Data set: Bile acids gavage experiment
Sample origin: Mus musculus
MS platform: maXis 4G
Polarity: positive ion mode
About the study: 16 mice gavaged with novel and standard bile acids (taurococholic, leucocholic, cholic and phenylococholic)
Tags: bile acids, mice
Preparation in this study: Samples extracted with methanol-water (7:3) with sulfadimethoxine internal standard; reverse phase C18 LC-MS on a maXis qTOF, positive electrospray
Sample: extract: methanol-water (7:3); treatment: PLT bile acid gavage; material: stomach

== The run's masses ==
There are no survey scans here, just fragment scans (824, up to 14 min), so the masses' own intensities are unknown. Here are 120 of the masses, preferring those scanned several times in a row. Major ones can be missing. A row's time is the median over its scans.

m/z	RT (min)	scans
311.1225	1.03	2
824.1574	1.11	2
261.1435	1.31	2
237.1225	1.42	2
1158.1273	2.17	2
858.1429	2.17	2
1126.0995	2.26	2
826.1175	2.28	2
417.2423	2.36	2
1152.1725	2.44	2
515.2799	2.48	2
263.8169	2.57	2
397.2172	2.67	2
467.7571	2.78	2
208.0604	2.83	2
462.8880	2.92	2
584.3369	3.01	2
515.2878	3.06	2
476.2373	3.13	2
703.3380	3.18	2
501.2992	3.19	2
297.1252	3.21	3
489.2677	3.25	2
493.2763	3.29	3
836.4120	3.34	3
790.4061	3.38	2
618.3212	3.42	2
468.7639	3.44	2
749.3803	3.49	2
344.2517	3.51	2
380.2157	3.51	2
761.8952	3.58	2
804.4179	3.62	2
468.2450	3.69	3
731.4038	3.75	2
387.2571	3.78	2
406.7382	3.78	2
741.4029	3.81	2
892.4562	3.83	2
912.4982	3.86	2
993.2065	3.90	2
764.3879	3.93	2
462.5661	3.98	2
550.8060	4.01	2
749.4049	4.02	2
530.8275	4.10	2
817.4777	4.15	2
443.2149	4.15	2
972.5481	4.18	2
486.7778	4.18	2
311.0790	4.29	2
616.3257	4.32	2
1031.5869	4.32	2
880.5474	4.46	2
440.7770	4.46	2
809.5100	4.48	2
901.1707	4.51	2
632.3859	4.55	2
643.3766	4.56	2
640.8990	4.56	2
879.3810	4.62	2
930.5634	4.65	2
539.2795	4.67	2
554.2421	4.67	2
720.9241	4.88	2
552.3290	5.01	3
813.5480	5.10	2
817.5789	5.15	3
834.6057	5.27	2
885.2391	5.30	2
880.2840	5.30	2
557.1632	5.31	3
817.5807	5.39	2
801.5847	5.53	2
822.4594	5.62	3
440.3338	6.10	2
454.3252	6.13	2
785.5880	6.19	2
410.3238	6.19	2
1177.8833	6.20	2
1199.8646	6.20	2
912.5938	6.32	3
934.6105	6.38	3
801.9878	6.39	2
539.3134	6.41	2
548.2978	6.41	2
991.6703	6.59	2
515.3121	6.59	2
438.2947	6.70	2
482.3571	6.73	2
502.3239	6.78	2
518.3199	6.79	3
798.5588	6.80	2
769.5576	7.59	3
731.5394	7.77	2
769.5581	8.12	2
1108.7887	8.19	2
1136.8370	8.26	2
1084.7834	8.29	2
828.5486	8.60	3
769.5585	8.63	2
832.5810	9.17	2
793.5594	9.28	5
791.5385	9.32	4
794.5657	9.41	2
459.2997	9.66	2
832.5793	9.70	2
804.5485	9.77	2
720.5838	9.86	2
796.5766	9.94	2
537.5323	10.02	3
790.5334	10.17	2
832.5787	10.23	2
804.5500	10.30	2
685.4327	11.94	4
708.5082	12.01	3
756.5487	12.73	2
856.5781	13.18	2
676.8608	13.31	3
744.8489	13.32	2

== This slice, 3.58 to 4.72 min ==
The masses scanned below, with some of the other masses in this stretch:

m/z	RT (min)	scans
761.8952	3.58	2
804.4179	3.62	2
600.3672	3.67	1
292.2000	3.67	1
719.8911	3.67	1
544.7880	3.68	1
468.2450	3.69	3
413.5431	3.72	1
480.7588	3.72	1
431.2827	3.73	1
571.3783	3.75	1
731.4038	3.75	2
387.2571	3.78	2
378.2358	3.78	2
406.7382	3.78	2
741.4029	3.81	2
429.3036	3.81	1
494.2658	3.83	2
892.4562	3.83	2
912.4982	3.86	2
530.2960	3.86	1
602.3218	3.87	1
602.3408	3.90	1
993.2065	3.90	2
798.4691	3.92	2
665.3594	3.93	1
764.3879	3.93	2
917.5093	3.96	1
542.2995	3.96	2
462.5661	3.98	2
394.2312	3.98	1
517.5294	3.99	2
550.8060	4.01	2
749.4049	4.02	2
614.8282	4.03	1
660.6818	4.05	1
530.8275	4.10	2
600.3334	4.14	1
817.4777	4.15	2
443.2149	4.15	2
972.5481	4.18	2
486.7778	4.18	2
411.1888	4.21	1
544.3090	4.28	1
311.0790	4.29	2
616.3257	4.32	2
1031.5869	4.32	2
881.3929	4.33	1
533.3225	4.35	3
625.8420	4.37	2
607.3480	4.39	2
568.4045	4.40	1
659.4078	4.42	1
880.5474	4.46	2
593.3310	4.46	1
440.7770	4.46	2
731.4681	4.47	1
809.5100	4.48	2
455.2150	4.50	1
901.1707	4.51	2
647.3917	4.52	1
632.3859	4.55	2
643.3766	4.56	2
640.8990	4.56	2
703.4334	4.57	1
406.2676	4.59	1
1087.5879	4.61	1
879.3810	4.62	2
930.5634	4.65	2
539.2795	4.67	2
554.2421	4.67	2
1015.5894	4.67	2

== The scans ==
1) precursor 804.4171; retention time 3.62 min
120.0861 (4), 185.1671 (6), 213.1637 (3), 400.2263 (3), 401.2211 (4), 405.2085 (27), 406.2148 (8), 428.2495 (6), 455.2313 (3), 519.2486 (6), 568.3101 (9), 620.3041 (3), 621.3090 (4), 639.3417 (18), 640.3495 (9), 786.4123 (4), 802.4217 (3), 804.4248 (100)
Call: Precursor loses H2O to 786.4123. No formula scored well. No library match.

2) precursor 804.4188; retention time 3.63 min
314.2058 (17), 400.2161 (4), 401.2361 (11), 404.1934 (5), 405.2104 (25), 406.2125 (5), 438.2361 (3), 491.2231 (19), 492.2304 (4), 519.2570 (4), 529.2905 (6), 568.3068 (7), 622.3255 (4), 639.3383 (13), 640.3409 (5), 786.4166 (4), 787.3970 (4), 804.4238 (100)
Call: Precursor loses NH3 to 787.3970, H2O to 786.4166. No formula scored well. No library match.

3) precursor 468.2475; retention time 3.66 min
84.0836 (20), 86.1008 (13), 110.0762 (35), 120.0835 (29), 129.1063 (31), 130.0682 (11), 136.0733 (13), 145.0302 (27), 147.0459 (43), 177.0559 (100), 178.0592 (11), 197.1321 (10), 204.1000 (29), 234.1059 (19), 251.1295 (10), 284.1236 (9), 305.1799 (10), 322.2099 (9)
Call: [M+H]+ of C26H33N3O5; a weak lead is COc1cc(C=CC(=O)NCCCCNCCCNC(=O)C=Cc2ccc(O)cc2)ccc1O or something close to it. Some main peaks are unassigned, so the spectrum may be mixed.

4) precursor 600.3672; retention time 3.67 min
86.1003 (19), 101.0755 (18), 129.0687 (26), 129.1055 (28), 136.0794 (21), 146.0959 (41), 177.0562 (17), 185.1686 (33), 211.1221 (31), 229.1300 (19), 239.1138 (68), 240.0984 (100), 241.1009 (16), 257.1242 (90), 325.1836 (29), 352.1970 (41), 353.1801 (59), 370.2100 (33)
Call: Tentative composition C27H50N7O8+. Another ion of the same compound would help confirm this. Confidence 0.56.
Annotated peaks:
  m/z 146.0959 C10H12N+
  m/z 229.1300 C9H17N4O3+
  m/z 325.1836 C10H25N6O6+
  m/z 370.2100 C16H28N5O5+

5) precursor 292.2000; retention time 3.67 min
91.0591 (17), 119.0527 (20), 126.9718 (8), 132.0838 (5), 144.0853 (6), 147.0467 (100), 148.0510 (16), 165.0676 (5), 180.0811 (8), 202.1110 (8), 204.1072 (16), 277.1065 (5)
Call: Tentative composition C16H26N3O2+. May be an in-source fragment. Some main peaks are unassigned, so the spectrum may be mixed.

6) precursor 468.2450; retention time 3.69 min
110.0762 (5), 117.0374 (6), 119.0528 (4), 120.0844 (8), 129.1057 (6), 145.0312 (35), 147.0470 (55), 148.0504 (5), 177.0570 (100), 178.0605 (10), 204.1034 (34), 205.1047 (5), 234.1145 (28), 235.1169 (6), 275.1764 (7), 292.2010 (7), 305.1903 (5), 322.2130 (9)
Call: Ion formula C26H34N3O5+; adduct and structure open. This scan alone may not settle the call.

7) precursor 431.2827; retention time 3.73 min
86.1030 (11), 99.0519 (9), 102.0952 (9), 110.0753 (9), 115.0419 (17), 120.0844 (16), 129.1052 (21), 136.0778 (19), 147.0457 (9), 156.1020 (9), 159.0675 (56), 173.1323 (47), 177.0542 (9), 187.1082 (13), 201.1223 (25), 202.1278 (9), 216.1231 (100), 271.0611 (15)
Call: Small ions: 173.1323 C13H17+. No formula scored well. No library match.

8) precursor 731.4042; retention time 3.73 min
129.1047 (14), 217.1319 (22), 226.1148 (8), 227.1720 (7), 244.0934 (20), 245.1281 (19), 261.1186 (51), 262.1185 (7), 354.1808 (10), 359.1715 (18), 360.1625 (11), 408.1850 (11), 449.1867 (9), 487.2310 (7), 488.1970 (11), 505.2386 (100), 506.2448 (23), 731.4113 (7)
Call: C35H55N8O9+; most likely C35H54N8O9 as [M+H]+. No structure assigned. Confidence 0.86. Likely class: Polypeptides. This scan alone may not settle the call.
Annotated peaks:
  m/z 226.1148 C5H16N5O5+
  m/z 227.1720 C8H19N8+
  m/z 245.1281 C14H17N2O2+
  m/z 262.1185 C13H16N3O3+
  m/z 354.1808 C20H24N3O3+
  m/z 360.1625 C12H22N7O6+
  m/z 408.1850 C13H26N7O8+
  m/z 488.1970 C17H28N8O9+•
  m/z 731.4113 C35H55N8O9+ (precursor)

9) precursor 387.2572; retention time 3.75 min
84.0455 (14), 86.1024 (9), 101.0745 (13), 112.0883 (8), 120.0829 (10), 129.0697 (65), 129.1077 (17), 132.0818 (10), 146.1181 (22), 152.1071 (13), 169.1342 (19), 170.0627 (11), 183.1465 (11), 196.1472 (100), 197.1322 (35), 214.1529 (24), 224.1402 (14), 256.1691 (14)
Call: Small ions: 169.1342 C9H17N2O+, 146.1181 C7H16NO2+, 132.0818 C9H10N+, 129.0697 C10H9+. No formula scored well. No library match.

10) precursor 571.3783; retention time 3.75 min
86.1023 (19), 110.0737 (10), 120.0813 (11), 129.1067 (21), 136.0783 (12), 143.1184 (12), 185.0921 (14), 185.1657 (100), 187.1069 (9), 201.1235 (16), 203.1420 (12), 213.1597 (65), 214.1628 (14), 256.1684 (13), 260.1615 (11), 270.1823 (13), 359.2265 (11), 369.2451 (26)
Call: Small ions: 143.1184 C7H15N2O+, 120.0813 C8H10N+. No formula scored well. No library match.

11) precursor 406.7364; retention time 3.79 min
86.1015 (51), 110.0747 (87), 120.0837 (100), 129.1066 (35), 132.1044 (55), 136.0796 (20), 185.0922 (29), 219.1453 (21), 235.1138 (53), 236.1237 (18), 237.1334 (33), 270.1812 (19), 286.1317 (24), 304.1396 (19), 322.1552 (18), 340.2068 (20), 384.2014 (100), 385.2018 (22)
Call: No formula scored well. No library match.

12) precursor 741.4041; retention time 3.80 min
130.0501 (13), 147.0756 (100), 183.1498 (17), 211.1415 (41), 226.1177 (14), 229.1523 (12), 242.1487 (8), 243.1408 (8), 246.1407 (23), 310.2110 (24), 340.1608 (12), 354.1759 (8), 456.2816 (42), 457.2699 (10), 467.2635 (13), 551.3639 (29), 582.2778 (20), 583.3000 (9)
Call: Small ions: 130.0501 C5H8NO3+. No formula scored well. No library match.

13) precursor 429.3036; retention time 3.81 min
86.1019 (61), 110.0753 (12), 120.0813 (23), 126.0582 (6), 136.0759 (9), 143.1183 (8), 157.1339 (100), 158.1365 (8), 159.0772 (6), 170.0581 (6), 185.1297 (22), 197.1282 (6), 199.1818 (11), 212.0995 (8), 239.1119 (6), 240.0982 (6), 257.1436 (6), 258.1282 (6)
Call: Small ions: 157.1339 C8H17N2O+, 143.1183 C7H15N2O+, 136.0759 C8H10NO+, 120.0813 C8H10N+. Commonly read as 120.0813 (phenylalanine immonium), though other structures fit. No formula scored well. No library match.

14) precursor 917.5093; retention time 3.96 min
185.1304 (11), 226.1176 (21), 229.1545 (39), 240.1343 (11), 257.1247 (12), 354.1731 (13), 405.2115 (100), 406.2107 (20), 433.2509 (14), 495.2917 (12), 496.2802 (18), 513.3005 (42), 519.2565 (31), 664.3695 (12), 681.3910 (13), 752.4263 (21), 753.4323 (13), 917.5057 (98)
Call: No formula scored well. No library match.

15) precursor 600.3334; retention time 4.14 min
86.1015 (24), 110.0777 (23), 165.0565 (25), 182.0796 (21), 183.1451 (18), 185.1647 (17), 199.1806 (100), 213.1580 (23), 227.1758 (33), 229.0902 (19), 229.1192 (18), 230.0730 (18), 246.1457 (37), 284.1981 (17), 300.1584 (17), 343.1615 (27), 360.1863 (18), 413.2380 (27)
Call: No formula scored well. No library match.

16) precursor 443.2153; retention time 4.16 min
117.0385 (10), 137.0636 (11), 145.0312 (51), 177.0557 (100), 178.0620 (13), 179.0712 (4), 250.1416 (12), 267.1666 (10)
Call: Ion formula C24H31N2O6+; adduct and structure open. Confidence 0.95. Likely class: Cinnamic acids and derivatives.
Annotated peaks:
  m/z 177.0557 C10H9O3+
  m/z 179.0712 C10H11O3+

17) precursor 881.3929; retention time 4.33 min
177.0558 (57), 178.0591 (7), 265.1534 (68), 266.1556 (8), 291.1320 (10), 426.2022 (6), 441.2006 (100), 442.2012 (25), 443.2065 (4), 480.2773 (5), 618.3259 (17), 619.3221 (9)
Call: Ion formula C48H57N4O12+; adduct and structure open. Confidence 0.97.
Annotated peaks:
  m/z 177.0558 C10H9O3+
  m/z 426.2022 C23H28N3O5+

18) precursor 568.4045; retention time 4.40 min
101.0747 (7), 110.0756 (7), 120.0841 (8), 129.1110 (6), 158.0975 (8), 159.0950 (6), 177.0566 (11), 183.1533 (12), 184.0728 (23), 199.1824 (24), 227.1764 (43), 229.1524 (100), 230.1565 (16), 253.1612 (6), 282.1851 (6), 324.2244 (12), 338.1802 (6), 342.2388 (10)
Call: Tentative composition C29H54N5O6+. Confidence 0.52.
Annotated peaks:
  m/z 158.0975 C11H12N+
  m/z 177.0566 C13H7N+•
  m/z 227.1764 C12H23N2O2+
  m/z 282.1851 C19H24NO+
  m/z 324.2244 C12H30N5O5+
  m/z 342.2388 C17H32N3O4+

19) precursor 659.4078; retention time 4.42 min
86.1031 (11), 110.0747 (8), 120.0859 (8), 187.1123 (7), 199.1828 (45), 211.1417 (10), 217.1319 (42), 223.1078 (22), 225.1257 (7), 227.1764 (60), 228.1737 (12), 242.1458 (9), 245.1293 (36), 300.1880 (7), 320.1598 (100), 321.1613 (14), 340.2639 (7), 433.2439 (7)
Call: C34H55N6O7+; most likely C34H54N6O7 as [M+H]+. No structure assigned. Confidence 0.95. Likely class: Polypeptides.
Annotated peaks:
  m/z 187.1123 C13H15O+
  m/z 223.1078 C11H15N2O3+
  m/z 227.1764 C12H23N2O2+
  m/z 242.1458 C6H20N5O5+
  m/z 245.1293 C14H17N2O2+
  m/z 300.1880 C9H26N5O6+
  m/z 340.2639 C23H34NO+
  m/z 433.2439 C22H33N4O5+

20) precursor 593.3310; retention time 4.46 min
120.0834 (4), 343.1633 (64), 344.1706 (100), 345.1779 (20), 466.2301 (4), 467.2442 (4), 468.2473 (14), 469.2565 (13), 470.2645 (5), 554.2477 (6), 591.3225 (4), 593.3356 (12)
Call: C33H45N4O6+; most likely C33H44N4O6 as [M+H]+. No structure assigned. Confidence 0.85. Likely class: Tetrapyrroles and derivatives.
Structure candidates for C33H44N4O6 [M+H]+, most likely first:
  CCC1=C(C)C(=O)NC1CC1=NC(=Cc2[nH]c(CC3NC(=O)C(CC)C3C)c(C)c2CCC(=O)O)C(CCC(=O)O)=C1C (in silico) (0.12)
  CCC=C(C)C(Cc1[nH]c(C=C2N=C(CC3NC(=O)C(C)=C3CC)C(C)=C2CCC(=O)O)c(CCC(=O)O)c1C)NC=O (0.04)
  something else (0.84)
Annotated peaks:
  m/z 343.1633 C14H23N4O6+
  m/z 344.1706 C14H24N4O6+•
  m/z 345.1779 C14H25N4O6+
  m/z 467.2442 C28H35O6+
  m/z 469.2565 C26H35N3O5+•
  m/z 470.2645 C26H36N3O5+
  m/z 593.3356 C33H45N4O6+ (precursor)

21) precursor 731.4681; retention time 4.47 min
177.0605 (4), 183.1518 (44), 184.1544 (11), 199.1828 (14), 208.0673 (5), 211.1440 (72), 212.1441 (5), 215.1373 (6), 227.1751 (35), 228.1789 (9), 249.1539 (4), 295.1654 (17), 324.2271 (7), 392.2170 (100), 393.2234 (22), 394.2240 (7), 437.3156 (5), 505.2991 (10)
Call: C38H63N6O8+; most likely C38H62N6O8 as [M+H]+. No structure assigned. Confidence 0.87. Likely class: Polypeptides.
Annotated peaks:
  m/z 211.1440 C11H19N2O2+
  m/z 212.1441 C15H18N+
  m/z 227.1751 C12H23N2O2+
  m/z 505.2991 C21H41N6O8+

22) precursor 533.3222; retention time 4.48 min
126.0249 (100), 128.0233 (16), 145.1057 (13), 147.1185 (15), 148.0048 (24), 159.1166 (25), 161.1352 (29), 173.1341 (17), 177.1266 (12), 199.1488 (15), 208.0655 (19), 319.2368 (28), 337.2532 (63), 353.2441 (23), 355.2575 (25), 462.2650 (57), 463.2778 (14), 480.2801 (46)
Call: C26H49N2O7S+; most likely C26H45NO7S as [M+NH4]+. No structure assigned. Confidence 0.78. Likely class: Steroids and steroid derivatives.
Structure candidates for C26H45NO7S [M+NH4]+, most likely first:
  taurohyocholic acid, CC(CCC(=O)NCCS(=O)(=O)O)C1CCC2C3C(O)C(O)C4CC(O)CCC4(C)C3CCC12C (0.08)
  CC(CCC(=O)NCCS(=O)(=O)O)C1CCC2C3(O)CCC4CC(O)CCC4(C)C3CC(O)C12C (0.04)
  something else (0.88)
Annotated peaks:
  m/z 126.0249 C5H6N2S+•
  m/z 145.1057 C8H17S+
  m/z 159.1166 C12H15+
  m/z 161.1352 C9H21S+
  m/z 199.1488 C15H19+
  m/z 319.2368 C19H31N2O2+
  m/z 353.2441 C19H33N2O4+
  m/z 463.2778 C26H41NO4S+•
  m/z 480.2801 C26H42NO5S+ (2 H2O + NH3 lost)

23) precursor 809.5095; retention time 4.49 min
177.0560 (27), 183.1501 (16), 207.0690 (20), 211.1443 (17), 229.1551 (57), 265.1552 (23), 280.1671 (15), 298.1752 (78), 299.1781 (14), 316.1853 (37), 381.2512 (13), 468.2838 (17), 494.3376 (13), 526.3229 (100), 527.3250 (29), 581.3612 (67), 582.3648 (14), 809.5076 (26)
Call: Tentative composition C39H69N8O10+. Confidence 0.58.
Annotated peaks:
  m/z 183.1501 C10H19N2O+
  m/z 207.0690 C14H9NO+•
  m/z 211.1443 C11H19N2O2+
  m/z 229.1551 C11H21N2O3+
  m/z 265.1552 C14H21N2O3+
  m/z 280.1671 C14H22N3O3+
  m/z 316.1853 C12H24N6O4+•
  m/z 494.3376 C30H44N3O3+
  m/z 581.3612 C23H49N8O9+
  m/z 809.5076 C39H69N8O10+ (precursor)

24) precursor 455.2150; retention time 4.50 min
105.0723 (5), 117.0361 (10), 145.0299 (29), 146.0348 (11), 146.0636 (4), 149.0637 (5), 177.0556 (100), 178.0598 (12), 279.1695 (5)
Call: C25H31N2O6+; most likely C25H30N2O6 as [M+H]+. No structure assigned. This scan alone may not settle the call. Confidence 0.71.
Annotated peaks:
  m/z 177.0556 C10H9O3+
  m/z 279.1695 C15H23N2O3+

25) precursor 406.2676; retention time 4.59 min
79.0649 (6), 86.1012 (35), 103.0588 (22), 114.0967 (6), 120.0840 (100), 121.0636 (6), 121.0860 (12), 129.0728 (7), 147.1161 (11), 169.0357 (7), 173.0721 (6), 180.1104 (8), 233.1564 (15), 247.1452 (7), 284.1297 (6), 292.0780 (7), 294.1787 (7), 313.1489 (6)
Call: Tentative composition C22H36N3O4+. Some main peaks are unassigned, so the spectrum may be mixed.

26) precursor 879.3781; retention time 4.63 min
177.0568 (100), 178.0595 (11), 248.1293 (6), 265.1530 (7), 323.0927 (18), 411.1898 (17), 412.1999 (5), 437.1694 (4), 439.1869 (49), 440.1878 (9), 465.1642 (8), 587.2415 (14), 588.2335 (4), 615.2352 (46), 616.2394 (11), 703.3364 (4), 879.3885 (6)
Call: C48H55N4O12+; most likely C48H54N4O12 as [M+H]+. No structure assigned. Confidence 0.73.
Annotated peaks:
  m/z 177.0568 C13H7N+•
  m/z 248.1293 C14H18NO3+
  m/z 439.1869 C24H27N2O6+
  m/z 588.2335 C32H34N3O8+
  m/z 615.2352 C34H35N2O9+
  m/z 879.3885 C48H55N4O12+ (precursor)

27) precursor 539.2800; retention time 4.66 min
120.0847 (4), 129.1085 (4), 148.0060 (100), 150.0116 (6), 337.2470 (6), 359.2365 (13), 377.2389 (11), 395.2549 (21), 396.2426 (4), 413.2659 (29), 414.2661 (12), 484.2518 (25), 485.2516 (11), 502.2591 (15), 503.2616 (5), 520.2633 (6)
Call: Likely Taurocholic acid, CC(CCC(=O)NCCS(=O)(=O)O)C1CCC2C3C(O)CC4CC(O)CCC4(C)C3CC(O)C12C or a close isomer (C26H45NO7S, [M+Na]+). Confidence 0.81. Likely class: Steroids and steroid derivatives. What was isolated is the M+1 isotope of that ion.

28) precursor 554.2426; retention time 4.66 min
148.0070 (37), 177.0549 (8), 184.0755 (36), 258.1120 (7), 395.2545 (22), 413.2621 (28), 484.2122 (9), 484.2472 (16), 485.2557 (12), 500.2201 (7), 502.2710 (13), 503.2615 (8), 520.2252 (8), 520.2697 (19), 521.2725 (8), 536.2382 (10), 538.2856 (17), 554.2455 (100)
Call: Precursor loses H2O to 536.2382. No formula scored well. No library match.

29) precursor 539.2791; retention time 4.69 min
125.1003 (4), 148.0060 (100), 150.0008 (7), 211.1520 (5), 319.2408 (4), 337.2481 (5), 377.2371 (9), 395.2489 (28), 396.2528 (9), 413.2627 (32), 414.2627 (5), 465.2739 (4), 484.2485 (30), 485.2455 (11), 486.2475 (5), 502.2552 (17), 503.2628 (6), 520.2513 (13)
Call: [M+Na]+ of C26H45NO7S; a weak lead is Taurocholic acid, CC(CCC(=O)NCCS(=O)(=O)O)C1CCC2C3C(O)CC4CC(O)CCC4(C)C3CC(O)C12C or something close to it. What was isolated is the M+1 isotope of that ion. Confidence 0.57.

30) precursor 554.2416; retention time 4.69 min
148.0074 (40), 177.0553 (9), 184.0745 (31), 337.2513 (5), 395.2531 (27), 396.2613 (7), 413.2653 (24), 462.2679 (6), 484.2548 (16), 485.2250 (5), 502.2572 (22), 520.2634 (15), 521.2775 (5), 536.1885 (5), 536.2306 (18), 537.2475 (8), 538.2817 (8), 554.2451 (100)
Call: No formula scored well. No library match.

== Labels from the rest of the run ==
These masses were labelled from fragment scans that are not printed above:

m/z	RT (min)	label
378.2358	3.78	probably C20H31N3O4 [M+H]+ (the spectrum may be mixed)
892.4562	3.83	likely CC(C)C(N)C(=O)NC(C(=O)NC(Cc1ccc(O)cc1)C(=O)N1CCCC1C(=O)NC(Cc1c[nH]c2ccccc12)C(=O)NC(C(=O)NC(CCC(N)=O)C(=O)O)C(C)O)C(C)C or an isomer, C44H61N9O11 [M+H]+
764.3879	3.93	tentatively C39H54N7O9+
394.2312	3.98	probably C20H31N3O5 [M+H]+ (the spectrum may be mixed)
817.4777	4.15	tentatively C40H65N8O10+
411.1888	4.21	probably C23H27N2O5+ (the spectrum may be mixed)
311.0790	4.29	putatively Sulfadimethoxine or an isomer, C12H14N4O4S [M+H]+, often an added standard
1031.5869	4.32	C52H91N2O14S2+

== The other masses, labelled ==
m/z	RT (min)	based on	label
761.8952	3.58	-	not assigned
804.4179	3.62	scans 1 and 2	not assigned
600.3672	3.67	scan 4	tentatively C27H50N7O8+
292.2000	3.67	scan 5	tentatively C16H26N3O2+ (the spectrum may be mixed)
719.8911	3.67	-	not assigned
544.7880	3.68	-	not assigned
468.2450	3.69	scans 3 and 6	tentatively COc1cc(C=CC(=O)NCCCCNCCCNC(=O)C=Cc2ccc(O)cc2)ccc1O or an isomer, C26H33N3O5 [M+H]+ (the spectrum may be mixed)
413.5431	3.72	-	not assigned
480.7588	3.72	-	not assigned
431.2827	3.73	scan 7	not assigned
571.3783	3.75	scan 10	not assigned
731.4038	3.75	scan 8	probably C35H54N8O9 [M+H]+
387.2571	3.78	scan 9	not assigned
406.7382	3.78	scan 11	not assigned
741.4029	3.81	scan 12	not assigned
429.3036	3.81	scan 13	not assigned
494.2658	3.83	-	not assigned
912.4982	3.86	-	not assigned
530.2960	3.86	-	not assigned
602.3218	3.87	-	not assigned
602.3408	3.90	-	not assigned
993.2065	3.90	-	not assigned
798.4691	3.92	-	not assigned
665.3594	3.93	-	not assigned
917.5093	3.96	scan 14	not assigned
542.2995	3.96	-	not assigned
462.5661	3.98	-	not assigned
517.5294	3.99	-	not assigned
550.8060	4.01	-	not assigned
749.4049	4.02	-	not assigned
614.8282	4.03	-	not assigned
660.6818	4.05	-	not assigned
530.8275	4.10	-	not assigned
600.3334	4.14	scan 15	not assigned
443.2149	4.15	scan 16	C24H31N2O6+
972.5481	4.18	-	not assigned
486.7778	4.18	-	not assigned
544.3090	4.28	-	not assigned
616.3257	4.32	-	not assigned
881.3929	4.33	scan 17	C48H57N4O12+
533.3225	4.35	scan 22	probably C26H45NO7S [M+NH4]+
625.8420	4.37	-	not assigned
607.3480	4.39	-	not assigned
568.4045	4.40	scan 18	tentatively C29H54N5O6+
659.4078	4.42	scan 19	probably C34H54N6O7 [M+H]+
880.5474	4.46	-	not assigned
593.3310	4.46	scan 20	probably C33H44N4O6 [M+H]+
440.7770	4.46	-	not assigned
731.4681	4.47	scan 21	probably C38H62N6O8 [M+H]+
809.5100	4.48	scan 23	tentatively C39H69N8O10+
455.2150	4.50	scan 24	probably C25H30N2O6 [M+H]+
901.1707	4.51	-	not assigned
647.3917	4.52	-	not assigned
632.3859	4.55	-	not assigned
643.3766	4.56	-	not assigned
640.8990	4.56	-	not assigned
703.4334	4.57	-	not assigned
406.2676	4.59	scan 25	tentatively C22H36N3O4+ (the spectrum may be mixed)
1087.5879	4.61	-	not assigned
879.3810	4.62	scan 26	probably C48H54N4O12 [M+H]+
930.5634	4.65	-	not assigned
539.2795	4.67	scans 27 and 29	perhaps an isotope peak of C26H45NNaO7S+
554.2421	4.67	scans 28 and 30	not assigned
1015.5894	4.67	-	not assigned